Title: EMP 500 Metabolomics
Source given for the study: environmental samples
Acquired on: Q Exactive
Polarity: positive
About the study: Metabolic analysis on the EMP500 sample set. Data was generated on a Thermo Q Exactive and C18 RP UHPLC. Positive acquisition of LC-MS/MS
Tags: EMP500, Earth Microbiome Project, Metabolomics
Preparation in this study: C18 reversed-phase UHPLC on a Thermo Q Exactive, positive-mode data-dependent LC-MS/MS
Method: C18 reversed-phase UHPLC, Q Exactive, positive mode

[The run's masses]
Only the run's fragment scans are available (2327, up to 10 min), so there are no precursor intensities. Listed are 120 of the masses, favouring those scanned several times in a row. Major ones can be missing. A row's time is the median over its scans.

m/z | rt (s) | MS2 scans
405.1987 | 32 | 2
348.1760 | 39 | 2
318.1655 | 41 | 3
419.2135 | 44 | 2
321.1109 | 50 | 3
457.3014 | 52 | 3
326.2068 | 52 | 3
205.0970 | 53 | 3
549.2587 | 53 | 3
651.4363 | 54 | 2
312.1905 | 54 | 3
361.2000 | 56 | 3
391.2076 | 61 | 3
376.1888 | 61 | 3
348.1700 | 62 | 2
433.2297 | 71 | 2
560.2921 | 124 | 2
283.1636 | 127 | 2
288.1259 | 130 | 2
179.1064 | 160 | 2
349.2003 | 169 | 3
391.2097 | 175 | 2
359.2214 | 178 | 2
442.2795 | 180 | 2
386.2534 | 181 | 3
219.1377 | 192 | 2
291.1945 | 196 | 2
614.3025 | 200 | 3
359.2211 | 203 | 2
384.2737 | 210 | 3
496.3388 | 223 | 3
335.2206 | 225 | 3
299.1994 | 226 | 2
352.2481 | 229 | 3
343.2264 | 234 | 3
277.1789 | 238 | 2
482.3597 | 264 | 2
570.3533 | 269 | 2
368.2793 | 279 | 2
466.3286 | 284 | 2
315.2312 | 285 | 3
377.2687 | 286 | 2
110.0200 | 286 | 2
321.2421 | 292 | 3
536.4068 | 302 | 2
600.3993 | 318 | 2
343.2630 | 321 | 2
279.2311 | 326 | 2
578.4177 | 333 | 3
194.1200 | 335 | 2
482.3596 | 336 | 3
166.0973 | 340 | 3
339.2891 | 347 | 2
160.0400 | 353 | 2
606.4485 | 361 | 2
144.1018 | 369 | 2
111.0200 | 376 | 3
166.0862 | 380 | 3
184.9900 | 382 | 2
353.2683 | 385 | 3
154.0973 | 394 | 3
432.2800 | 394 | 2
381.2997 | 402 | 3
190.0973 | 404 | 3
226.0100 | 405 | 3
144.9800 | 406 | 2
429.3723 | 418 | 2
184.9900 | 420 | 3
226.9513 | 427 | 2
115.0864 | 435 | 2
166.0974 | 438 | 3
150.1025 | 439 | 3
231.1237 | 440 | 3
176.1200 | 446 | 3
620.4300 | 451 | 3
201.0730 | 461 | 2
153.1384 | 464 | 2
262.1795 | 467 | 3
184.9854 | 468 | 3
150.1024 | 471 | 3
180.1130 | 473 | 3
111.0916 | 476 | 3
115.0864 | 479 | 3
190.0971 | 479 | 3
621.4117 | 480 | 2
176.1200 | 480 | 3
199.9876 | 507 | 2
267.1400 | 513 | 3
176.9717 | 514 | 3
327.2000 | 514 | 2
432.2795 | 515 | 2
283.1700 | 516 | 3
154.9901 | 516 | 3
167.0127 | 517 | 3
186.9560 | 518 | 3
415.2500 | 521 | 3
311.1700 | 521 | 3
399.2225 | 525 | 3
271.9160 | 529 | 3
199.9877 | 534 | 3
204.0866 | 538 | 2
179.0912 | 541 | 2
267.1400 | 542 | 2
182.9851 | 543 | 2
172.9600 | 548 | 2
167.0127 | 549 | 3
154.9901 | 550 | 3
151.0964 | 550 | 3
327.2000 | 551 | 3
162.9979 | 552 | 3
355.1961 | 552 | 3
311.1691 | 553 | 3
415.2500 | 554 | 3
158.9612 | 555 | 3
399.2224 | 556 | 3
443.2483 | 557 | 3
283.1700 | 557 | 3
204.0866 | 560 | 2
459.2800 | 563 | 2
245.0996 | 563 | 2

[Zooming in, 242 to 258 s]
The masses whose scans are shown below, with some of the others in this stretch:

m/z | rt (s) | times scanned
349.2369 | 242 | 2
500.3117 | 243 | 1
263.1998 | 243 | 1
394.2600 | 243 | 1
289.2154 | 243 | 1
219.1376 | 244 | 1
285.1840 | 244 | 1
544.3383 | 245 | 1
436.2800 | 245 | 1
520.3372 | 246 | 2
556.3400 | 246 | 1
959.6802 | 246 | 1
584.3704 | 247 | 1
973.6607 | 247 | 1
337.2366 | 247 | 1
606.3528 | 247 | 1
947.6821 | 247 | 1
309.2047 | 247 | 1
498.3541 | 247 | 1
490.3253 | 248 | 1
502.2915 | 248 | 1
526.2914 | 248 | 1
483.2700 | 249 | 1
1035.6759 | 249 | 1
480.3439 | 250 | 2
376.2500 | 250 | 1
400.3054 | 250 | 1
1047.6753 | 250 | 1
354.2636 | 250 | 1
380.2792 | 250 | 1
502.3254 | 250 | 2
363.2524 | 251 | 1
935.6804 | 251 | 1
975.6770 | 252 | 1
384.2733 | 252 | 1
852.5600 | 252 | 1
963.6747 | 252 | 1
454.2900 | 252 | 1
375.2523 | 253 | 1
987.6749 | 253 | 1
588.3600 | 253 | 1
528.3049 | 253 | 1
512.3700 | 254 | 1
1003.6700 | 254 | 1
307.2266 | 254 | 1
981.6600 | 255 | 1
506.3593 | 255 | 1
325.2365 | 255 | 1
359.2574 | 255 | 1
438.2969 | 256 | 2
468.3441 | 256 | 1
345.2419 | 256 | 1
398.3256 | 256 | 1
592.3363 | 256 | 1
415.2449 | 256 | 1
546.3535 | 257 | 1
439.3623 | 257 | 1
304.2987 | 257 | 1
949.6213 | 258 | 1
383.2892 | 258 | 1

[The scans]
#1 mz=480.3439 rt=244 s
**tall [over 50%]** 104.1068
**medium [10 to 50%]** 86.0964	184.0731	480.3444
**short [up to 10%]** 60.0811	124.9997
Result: Ion formula C24H51NO6P+; adduct and structure open. Confidence 1.00. Likely class: Glycerophospholipids.
Peak assignments: 480.3444: C24H51NO6P+ precursor | 184.0731: C5H15NO4P+ | 124.9997: C2H6O4P+ | 104.1068: C5H14NO+ | 86.0964: C5H12N+ | 60.0811: C3H10N+

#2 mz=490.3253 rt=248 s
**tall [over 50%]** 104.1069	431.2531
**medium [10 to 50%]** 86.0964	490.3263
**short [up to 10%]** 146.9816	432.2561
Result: Ion formula C23H50NNaO6P+; adduct and structure open. Confidence 0.99. Likely class: Glycerophospholipids.
Peak assignments: 490.3263: C23H50NNaO6P+ precursor | 431.2531: C20H41NaO6P+ loss of C3H9N | 146.9816: C2H5NaO4P+ | 104.1069: C5H14NO+ | 86.0964: C5H12N+

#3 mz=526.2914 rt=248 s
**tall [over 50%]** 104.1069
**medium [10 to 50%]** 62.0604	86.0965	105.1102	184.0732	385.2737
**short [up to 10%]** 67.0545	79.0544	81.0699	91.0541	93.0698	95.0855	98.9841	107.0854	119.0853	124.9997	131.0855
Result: Ion formula C27H45NO7P+; adduct and structure open. Confidence 0.96. Likely class: Glycerophospholipids.
Peak assignments: 385.2737: C25H37O3+ | 184.0732: C5H15NO4P+ | 131.0855: C10H11+ | 124.9997: C2H6O4P+ | 119.0853: C9H11+ | 107.0854: C8H11+ | 104.1069: C5H14NO+ | 98.9841: H4O4P+ | 95.0855: C7H11+ | 93.0698: C7H9+ | 91.0541: C7H7+ | 86.0965: C5H12N+ | 81.0699: C6H9+ | 79.0544: C6H7+ | 67.0545: C5H7+ | 62.0604: C2H8NO+

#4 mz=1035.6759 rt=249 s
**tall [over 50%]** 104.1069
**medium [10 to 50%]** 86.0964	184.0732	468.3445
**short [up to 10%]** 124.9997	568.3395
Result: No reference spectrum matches. Formula: undetermined. Fragments with one fitting formula: 104.1069 C5H14NO+, 86.0964 C5H12N+. Often a marker: 104.1069 (choline); isomers are possible.

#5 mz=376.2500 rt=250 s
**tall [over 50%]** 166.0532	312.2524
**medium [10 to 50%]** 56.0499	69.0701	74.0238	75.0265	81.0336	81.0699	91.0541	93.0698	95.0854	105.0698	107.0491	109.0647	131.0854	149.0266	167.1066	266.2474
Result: C19H38NO4S+; most likely C19H37NO4S as [M+H]+. No structure assigned. Confidence 0.91. Likely class: Carboxylic acids and derivatives.
Peak assignments: 312.2524: C18H34NO3+ loss of CH4OS | 266.2474: C17H32NO+ | 167.1066: C10H15O2+ | 166.0532: C5H12NO3S+ | 149.0266: C5H9O3S+ | 131.0854: C10H11+ | 109.0647: C7H9O+ | 107.0491: C7H7O+ | 105.0698: C8H9+ | 95.0854: C7H11+ | 93.0698: C7H9+ | 91.0541: C7H7+ | 81.0699: C6H9+ | 81.0336: C5H5O+ | 75.0265: C3H7S+ | 74.0238: C2H4NO2+ | 69.0701: C5H9+ | 56.0499: C3H6N+
Ranked candidates for C19H37NO4S [M+H]+: 4-methylsulfinyl-2-(tetradecanoylamino)butanoic acid, CCCCCCCCCCCCCC(=O)NC(CCS(C)=O)C(=O)O (in silico): 0.12 | none of these: 0.88

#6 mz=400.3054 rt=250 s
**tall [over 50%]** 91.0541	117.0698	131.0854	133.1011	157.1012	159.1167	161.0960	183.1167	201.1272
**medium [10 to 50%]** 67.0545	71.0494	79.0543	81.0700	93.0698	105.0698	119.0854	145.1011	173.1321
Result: C22H42NO5+; most likely C22H38O5 as [M+NH4]+. No structure assigned. Confidence 0.91. Likely class: Fatty Acyls.
Peak assignments: 201.1272: C14H17O+ | 183.1167: C14H15+ | 173.1321: C13H17+ | 161.0960: C11H13O+ | 159.1167: C12H15+ | 157.1012: C12H13+ | 145.1011: C11H13+ | 133.1011: C10H13+ | 131.0854: C10H11+ | 119.0854: C9H11+ | 117.0698: C9H9+ | 105.0698: C8H9+ | 93.0698: C7H9+ | 91.0541: C7H7+ | 81.0700: C6H9+ | 79.0543: C6H7+ | 71.0494: C4H7O+ | 67.0545: C5H7+
Ranked candidates for C22H38O5 [M+NH4]+: CCCCCC(=O)CCC1C(O)CC(O)C1CC=CCCCC(=O)OCC (in silico): 0.07 | CCCCCC(O)C=CC1C(OC)CC(OC)C1CC=CCCCC(=O)O: 0.03 | none of these: 0.90

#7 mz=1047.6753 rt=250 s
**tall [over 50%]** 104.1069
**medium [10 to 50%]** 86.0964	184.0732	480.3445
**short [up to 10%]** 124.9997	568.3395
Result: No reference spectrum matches. Formula: undetermined. Fragments with one fitting formula: 104.1069 C5H14NO+, 86.0964 C5H12N+. Often a marker: 104.1069 (choline); isomers are possible.

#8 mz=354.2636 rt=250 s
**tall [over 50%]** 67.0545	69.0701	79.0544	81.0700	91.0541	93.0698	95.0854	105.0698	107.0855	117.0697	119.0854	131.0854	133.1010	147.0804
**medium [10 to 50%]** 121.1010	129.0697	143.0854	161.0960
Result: C20H36NO4+; most likely C20H32O4 as [M+NH4]+. No structure assigned. Confidence 0.93. Likely class: Fatty Acyls.
Peak assignments: 161.0960: C11H13O+ | 147.0804: C10H11O+ | 143.0854: C11H11+ | 133.1010: C10H13+ | 131.0854: C10H11+ | 129.0697: C10H9+ | 121.1010: C9H13+ | 119.0854: C9H11+ | 117.0697: C9H9+ | 107.0855: C8H11+ | 105.0698: C8H9+ | 95.0854: C7H11+ | 93.0698: C7H9+ | 91.0541: C7H7+ | 81.0700: C6H9+ | 79.0544: C6H7+ | 69.0701: C5H9+ | 67.0545: C5H7+

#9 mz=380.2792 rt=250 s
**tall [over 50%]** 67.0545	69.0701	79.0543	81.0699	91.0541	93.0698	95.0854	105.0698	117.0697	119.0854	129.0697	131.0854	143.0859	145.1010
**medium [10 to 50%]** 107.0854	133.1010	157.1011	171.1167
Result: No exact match. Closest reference: 7-hydroxy-1,4a-dimethyl-9-oxo-7-propan-2-yl-2,3,4,4b,5,6,10,10a-octahydrophenanthrene-1-carboxylic acid, CC(C)C1(O)C=C2C(=O)CC3C(C)(C(=O)O)CCCC3(C)C2CC1 ([M+NH4]+ 352.2482), shifted by +28.0313 (+C2H4). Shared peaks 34, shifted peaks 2. Formula C22H34O4, [M+NH4]+. The scaffold is a hypothesis.
Peak assignments: 171.1167: C13H15+ | 157.1011: C12H13+ | 145.1010: C11H13+ | 143.0859: C11H11+ | 133.1010: C10H13+ | 131.0854: C10H11+ | 129.0697: C10H9+ | 119.0854: C9H11+ | 117.0697: C9H9+ | 107.0854: C8H11+ | 105.0698: C8H9+ | 95.0854: C7H11+ | 93.0698: C7H9+ | 91.0541: C7H7+ | 81.0699: C6H9+ | 79.0543: C6H7+ | 69.0701: C5H9+ | 67.0545: C5H7+

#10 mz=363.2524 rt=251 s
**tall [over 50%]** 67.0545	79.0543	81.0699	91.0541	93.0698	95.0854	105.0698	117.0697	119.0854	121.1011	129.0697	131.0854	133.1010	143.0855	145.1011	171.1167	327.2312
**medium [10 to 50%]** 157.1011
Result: Comes out with scan 9, and together they fit one molecule, C22H34O4, as [M+NH4]+ there and [M+H]+ here. So this ion is probably C22H35O4+.
Peak assignments: 327.2312: C22H31O2+ loss of 2 H2O | 171.1167: C13H15+ | 157.1011: C12H13+ | 145.1011: C11H13+ | 143.0855: C11H11+ | 133.1010: C10H13+ | 131.0854: C10H11+ | 129.0697: C10H9+ | 121.1011: C9H13+ | 119.0854: C9H11+ | 117.0697: C9H9+ | 105.0698: C8H9+ | 95.0854: C7H11+ | 93.0698: C7H9+ | 91.0541: C7H7+ | 81.0699: C6H9+ | 79.0543: C6H7+ | 67.0545: C5H7+

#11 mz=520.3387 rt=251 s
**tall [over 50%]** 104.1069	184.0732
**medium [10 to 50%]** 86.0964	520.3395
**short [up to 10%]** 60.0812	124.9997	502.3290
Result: Fragments are those of a lysophosphatidylcholine. Mass fits LPC 18:2, C26H50NO7P, as [M+H]+. The chain is known only by its carbons and double bonds.
Peak assignments: 520.3395: C26H51NO7P+ precursor | 502.3290: C26H49NO6P+ loss of H2O | 184.0732: C5H15NO4P+ | 124.9997: C2H6O4P+ | 104.1069: C5H14NO+ | 86.0964: C5H12N+ | 60.0812: C3H10N+

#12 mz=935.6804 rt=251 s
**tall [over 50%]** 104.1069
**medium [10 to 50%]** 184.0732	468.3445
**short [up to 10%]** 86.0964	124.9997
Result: A weak lead: LPC O-15:0, C23H50NO6P, [2M+H]+. Another ion of the same compound would help confirm this. Confidence 0.61.
Peak assignments: 184.0732: C5H15NO4P+ | 124.9997: C2H6O4P+ | 104.1069: C5H14NO+ | 86.0964: C5H12N+

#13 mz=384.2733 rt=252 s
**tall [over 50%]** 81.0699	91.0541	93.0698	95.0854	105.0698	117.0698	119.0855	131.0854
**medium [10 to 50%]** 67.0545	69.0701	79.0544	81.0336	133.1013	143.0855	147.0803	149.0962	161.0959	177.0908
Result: Ion formula C21H38NO5+; adduct and structure open. Confidence 1.00.
Peak assignments: 177.0908: C11H13O2+ | 161.0959: C11H13O+ | 149.0962: C10H13O+ | 147.0803: C10H11O+ | 143.0855: C11H11+ | 133.1013: C10H13+ | 131.0854: C10H11+ | 119.0855: C9H11+ | 117.0698: C9H9+ | 105.0698: C8H9+ | 95.0854: C7H11+ | 93.0698: C7H9+ | 91.0541: C7H7+ | 81.0699: C6H9+ | 81.0336: C5H5O+ | 79.0544: C6H7+ | 69.0701: C5H9+ | 67.0545: C5H7+

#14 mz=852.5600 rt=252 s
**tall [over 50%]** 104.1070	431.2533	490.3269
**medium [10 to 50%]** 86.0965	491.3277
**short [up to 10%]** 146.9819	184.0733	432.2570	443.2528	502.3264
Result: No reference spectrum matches. Formula: undetermined. Fragments with one fitting formula: 104.1070 C5H14NO+, 86.0965 C5H12N+. Often a marker: 104.1070 (choline); isomers are possible.

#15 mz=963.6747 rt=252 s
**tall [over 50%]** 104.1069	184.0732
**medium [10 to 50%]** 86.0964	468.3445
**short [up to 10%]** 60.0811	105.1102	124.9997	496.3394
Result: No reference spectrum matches. Formula: undetermined. Fragments with one fitting formula: 104.1069 C5H14NO+, 86.0964 C5H12N+. Often a marker: 104.1069 (choline); isomers are possible.

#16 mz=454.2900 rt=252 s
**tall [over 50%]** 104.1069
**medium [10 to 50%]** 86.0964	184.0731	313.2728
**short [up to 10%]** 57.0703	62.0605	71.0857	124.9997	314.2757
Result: Ion formula C21H45NO7P+; adduct and structure open. Confidence 1.00.
Peak assignments: 313.2728: C19H37O3+ | 184.0731: C5H15NO4P+ | 124.9997: C2H6O4P+ | 104.1069: C5H14NO+ | 86.0964: C5H12N+ | 71.0857: C5H11+ | 62.0605: C2H8NO+ | 57.0703: C4H9+

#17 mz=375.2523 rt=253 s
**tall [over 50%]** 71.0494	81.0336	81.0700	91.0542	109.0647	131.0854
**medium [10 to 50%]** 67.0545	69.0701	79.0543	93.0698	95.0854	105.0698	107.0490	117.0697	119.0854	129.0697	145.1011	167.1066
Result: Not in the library, but it fragments like Canrenoic acid (CC12CCC(=O)C=C1C=CC1C2CCC2(C)C1CCC2(O)CCC(=O)O) offset by +16.0313 = +CH4. 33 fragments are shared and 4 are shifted. Formula C23H34O4, [M+H]+. The scaffold is a hypothesis.
Peak assignments: 145.1011: C11H13+ | 131.0854: C10H11+ | 129.0697: C10H9+ | 119.0854: C9H11+ | 117.0697: C9H9+ | 109.0647: C7H9O+ | 107.0490: C7H7O+ | 105.0698: C8H9+ | 95.0854: C7H11+ | 93.0698: C7H9+ | 91.0542: C7H7+ | 81.0700: C6H9+ | 79.0543: C6H7+ | 71.0494: C4H7O+ | 67.0545: C5H7+

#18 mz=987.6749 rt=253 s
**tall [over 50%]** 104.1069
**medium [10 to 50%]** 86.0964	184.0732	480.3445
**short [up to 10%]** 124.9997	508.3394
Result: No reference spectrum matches. Formula: undetermined. Fragments with one fitting formula: 104.1069 C5H14NO+, 86.0964 C5H12N+. Often a marker: 104.1069 (choline); isomers are possible.

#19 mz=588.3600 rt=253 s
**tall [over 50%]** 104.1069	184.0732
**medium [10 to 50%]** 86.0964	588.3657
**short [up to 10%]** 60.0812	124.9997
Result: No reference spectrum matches. Formula: undetermined. Fragments with one fitting formula: 104.1069 C5H14NO+, 86.0964 C5H12N+, 60.0812 C3H10N+. Often a marker: 104.1069 (choline); isomers are possible.

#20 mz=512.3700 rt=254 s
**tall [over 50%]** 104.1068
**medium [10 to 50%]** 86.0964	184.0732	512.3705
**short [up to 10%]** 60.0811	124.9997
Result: Ion formula C25H55NO7P+; adduct and structure open. Confidence 0.99. Likely class: Glycerophospholipids.
Peak assignments: 512.3705: C25H55NO7P+ precursor | 184.0732: C5H15NO4P+ | 124.9997: C2H6O4P+ | 104.1068: C5H14NO+ | 86.0964: C5H12N+ | 60.0811: C3H10N+

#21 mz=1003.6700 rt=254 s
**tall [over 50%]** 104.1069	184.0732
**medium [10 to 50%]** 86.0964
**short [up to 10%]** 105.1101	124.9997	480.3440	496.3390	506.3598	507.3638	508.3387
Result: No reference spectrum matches. Formula: undetermined. Fragments with one fitting formula: 104.1069 C5H14NO+, 86.0964 C5H12N+. Often a marker: 104.1069 (choline); isomers are possible.

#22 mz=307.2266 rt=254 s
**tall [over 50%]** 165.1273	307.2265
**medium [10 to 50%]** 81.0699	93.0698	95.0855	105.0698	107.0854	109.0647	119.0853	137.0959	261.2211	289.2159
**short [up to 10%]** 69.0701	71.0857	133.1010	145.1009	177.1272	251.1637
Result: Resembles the [M+H-2H2O]+ spectrum of FA 18:2;O3 (m/z 293.2111); the precursor differs by +CH2. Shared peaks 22, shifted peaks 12. That gives C19H31O3+. The scaffold is a hypothesis.
Peak assignments: 307.2265: C19H31O3+ precursor | 289.2159: C19H29O2+ loss of H2O | 261.2211: C18H29O+ loss of CH2O2 | 177.1272: C12H17O+ | 165.1273: C11H17O+ | 145.1009: C11H13+ | 137.0959: C9H13O+ | 133.1010: C10H13+ | 119.0853: C9H11+ | 109.0647: C7H9O+ | 107.0854: C8H11+ | 105.0698: C8H9+ | 95.0855: C7H11+ | 93.0698: C7H9+ | 81.0699: C6H9+ | 69.0701: C5H9+

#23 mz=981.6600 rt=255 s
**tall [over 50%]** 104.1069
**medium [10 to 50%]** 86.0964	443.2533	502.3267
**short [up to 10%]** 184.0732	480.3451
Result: Likely the lipid LPC O-16:1 (C24H50NO6P, [2M+Na]+). Another ion of the same compound would help confirm this. Confidence 0.72.
Peak assignments: 104.1069: C5H14NO+ | 86.0964: C5H12N+

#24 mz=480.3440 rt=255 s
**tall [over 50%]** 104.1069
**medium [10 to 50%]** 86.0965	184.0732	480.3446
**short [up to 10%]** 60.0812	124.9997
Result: Appears at about the same time as scan 23, and together they fit one molecule, C24H50NO6P, as [2M+Na]+ there and [M+H]+ here. That would make the ion C24H51NO6P+.
Peak assignments: 480.3446: C24H51NO6P+ precursor | 184.0732: C5H15NO4P+ | 124.9997: C2H6O4P+ | 104.1069: C5H14NO+ | 86.0965: C5H12N+ | 60.0812: C3H10N+

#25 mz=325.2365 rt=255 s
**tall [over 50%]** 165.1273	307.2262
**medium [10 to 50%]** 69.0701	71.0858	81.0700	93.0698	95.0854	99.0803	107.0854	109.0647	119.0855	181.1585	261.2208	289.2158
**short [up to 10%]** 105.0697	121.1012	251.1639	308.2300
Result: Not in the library, but it fragments like FA 18:2;O offset by +27.9949 = +CO. (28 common, 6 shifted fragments) So [M+H]+ of C19H32O4. The link is tentative.
Peak assignments: 307.2262: C19H31O3+ loss of H2O | 289.2158: C19H29O2+ loss of 2 H2O | 261.2208: C18H29O+ loss of CH2O2 + H2O | 181.1585: C12H21O+ | 165.1273: C11H17O+ | 121.1012: C9H13+ | 119.0855: C9H11+ | 109.0647: C7H9O+ | 107.0854: C8H11+ | 105.0697: C8H9+ | 99.0803: C6H11O+ | 95.0854: C7H11+ | 93.0698: C7H9+ | 81.0700: C6H9+ | 71.0858: C5H11+ | 69.0701: C5H9+

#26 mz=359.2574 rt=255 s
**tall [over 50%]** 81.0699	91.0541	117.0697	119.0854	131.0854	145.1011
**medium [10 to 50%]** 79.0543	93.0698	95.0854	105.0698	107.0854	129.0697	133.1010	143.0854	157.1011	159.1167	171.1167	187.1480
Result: Ion formula C23H35O3+; adduct and structure open. Confidence 1.00.
Peak assignments: 187.1480: C14H19+ | 171.1167: C13H15+ | 159.1167: C12H15+ | 157.1011: C12H13+ | 145.1011: C11H13+ | 143.0854: C11H11+ | 133.1010: C10H13+ | 131.0854: C10H11+ | 129.0697: C10H9+ | 119.0854: C9H11+ | 117.0697: C9H9+ | 107.0854: C8H11+ | 105.0698: C8H9+ | 95.0854: C7H11+ | 93.0698: C7H9+ | 91.0541: C7H7+ | 81.0699: C6H9+ | 79.0543: C6H7+

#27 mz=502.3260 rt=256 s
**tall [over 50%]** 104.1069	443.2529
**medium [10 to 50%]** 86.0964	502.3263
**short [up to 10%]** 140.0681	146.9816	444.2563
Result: Comes out with scan 11, and together they fit one molecule, C26H50NO7P, as [M+H]+ there and [M+H-H2O]+ here. Without that clue: Ion formula C24H50NNaO6P+; adduct and structure open. Confidence 1.00.
Peak assignments: 502.3263: C24H50NNaO6P+ precursor | 443.2529: C21H41NaO6P+ loss of C3H9N | 146.9816: C2H5NaO4P+ | 140.0681: C5H11NNaO2+ | 104.1069: C5H14NO+ | 86.0964: C5H12N+

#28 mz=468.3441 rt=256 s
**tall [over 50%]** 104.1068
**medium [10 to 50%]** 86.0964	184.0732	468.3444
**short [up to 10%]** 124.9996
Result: Appears at about the same time as scan 12, and the two masses fit one molecule, C23H50NO6P, as [2M+H]+ there and [M+H]+ here. Likely the lipid LPC O-15:0 (C23H50NO6P, [M+H]+). Confidence 0.83.
Peak assignments: 468.3444: C23H51NO6P+ precursor | 184.0732: C5H15NO4P+ | 124.9996: C2H6O4P+ | 104.1068: C5H14NO+ | 86.0964: C5H12N+

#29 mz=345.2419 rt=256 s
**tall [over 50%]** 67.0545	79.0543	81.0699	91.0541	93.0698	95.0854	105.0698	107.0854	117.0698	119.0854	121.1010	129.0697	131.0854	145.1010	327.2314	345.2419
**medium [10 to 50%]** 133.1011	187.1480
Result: Ion formula C22H33O3+; adduct and structure open. Confidence 1.00.
Peak assignments: 345.2419: C22H33O3+ precursor | 327.2314: C22H31O2+ loss of H2O | 187.1480: C14H19+ | 145.1010: C11H13+ | 133.1011: C10H13+ | 131.0854: C10H11+ | 129.0697: C10H9+ | 121.1010: C9H13+ | 119.0854: C9H11+ | 117.0698: C9H9+ | 107.0854: C8H11+ | 105.0698: C8H9+ | 95.0854: C7H11+ | 93.0698: C7H9+ | 91.0541: C7H7+ | 81.0699: C6H9+ | 79.0543: C6H7+ | 67.0545: C5H7+

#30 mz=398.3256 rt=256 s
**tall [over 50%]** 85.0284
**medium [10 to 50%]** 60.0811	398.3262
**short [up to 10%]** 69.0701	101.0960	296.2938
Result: acylcarnitine; CAR 16:1; C23H43NO4; [M+H]+.
Peak assignments: 398.3262: C23H44NO4+ precursor | 296.2938: C19H38NO+ | 101.0960: C6H13O+ | 85.0284: C4H5O2+ | 69.0701: C5H9+ | 60.0811: C3H10N+

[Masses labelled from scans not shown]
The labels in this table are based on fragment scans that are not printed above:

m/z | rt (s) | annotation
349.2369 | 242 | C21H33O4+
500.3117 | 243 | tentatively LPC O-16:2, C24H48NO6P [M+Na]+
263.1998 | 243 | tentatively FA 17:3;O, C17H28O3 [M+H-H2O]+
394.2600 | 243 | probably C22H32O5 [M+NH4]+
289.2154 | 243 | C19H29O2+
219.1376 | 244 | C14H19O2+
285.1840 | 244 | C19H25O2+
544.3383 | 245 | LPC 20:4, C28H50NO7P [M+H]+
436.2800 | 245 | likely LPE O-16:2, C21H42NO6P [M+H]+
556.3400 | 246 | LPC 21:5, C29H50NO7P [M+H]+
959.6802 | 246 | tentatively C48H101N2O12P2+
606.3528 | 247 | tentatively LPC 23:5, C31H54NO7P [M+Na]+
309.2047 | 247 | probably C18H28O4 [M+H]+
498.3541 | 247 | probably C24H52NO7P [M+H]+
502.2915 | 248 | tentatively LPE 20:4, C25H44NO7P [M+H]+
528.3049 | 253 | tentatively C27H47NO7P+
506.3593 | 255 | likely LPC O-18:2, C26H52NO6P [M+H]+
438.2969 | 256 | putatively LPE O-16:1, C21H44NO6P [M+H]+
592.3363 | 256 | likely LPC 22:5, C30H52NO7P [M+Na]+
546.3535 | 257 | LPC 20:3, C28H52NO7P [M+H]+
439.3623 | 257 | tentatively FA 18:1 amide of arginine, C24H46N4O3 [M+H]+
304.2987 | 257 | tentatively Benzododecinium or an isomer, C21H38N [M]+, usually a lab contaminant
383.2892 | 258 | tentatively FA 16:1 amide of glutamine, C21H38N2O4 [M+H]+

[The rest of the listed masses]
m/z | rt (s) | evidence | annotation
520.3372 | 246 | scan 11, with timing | LPC 18:2, C26H50NO7P [M+H]+, though it may just be [M+Na]+ of the molecule that gives 498.3541 (C24H52NO7P)
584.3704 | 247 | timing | probably [M+H]+ of the molecule that gives 606.3528 (tentatively LPC 23:5)
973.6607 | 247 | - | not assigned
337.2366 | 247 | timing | probably [M+H]+ of the molecule that gives 354.2636 (C20H32O4)
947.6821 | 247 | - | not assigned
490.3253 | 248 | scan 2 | C23H50NNaO6P+
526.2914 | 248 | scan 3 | C27H45NO7P+
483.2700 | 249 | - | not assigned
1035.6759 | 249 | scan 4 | not assigned
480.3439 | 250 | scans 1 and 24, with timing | probably [M+H]+ of the molecule that gives 981.6600 (likely LPC O-16:1)
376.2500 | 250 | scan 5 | probably C19H37NO4S [M+H]+
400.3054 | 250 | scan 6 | probably C22H38O5 [M+NH4]+
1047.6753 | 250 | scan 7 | not assigned
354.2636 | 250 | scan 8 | probably C20H32O4 [M+NH4]+
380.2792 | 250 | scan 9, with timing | probably [M+NH4]+ of the molecule that gives 363.2524 (C22H34O4)
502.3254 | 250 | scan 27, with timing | C24H50NNaO6P+, though it may just be [M+H-H2O]+ of the molecule that gives 520.3372 (LPC 18:2)
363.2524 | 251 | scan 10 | probably C22H34O4 [M+H]+
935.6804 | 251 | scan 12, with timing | probably [2M+H]+ of the molecule that gives 468.3441 (likely LPC O-15:0)
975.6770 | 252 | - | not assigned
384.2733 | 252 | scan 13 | C21H38NO5+
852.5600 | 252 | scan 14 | not assigned
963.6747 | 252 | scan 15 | not assigned
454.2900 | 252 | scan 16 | C21H45NO7P+
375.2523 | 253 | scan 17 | probably C23H34O4 [M+H]+
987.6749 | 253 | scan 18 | not assigned
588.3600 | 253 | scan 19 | not assigned
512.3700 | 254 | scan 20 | C25H55NO7P+
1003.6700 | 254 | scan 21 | not assigned
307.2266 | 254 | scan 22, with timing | probably [M+H-H2O]+ of the molecule that gives 325.2365 (C19H32O4)
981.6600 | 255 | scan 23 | likely LPC O-16:1, C24H50NO6P [2M+Na]+
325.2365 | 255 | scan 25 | probably C19H32O4 [M+H]+
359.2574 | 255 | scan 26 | C23H35O3+
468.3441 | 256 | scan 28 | likely LPC O-15:0, C23H50NO6P [M+H]+
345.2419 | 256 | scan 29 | C22H33O3+
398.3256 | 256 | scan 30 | CAR 16:1, C23H43NO4 [M+H]+
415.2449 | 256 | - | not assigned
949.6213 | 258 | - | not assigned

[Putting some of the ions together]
- At 247 s, 2 masses probably come from one molecule, tentatively LPC 23:5 (C31H54NO7P): 606.3528 [M+Na]+ and 584.3704 [M+H]+.
- At 250 s, 2 masses probably come from one molecule, C20H32O4: 354.2636 [M+NH4]+ and 337.2366 [M+H]+.
- At 251 s, 2 masses probably come from one molecule, C22H34O4: 363.2524 [M+H]+ and 380.2792 [M+NH4]+.
- At 255 s, 2 masses probably come from one molecule, likely LPC O-16:1 (C24H50NO6P): 981.6600 [2M+Na]+ and 480.3439 [M+H]+.
- At 255 s, 2 masses probably come from one molecule, C19H32O4: 325.2365 [M+H]+ and 307.2266 [M+H-H2O]+.
- At 256 s, 2 masses probably come from one molecule, likely LPC O-15:0 (C23H50NO6P): 468.3441 [M+H]+ and 935.6804 [2M+H]+.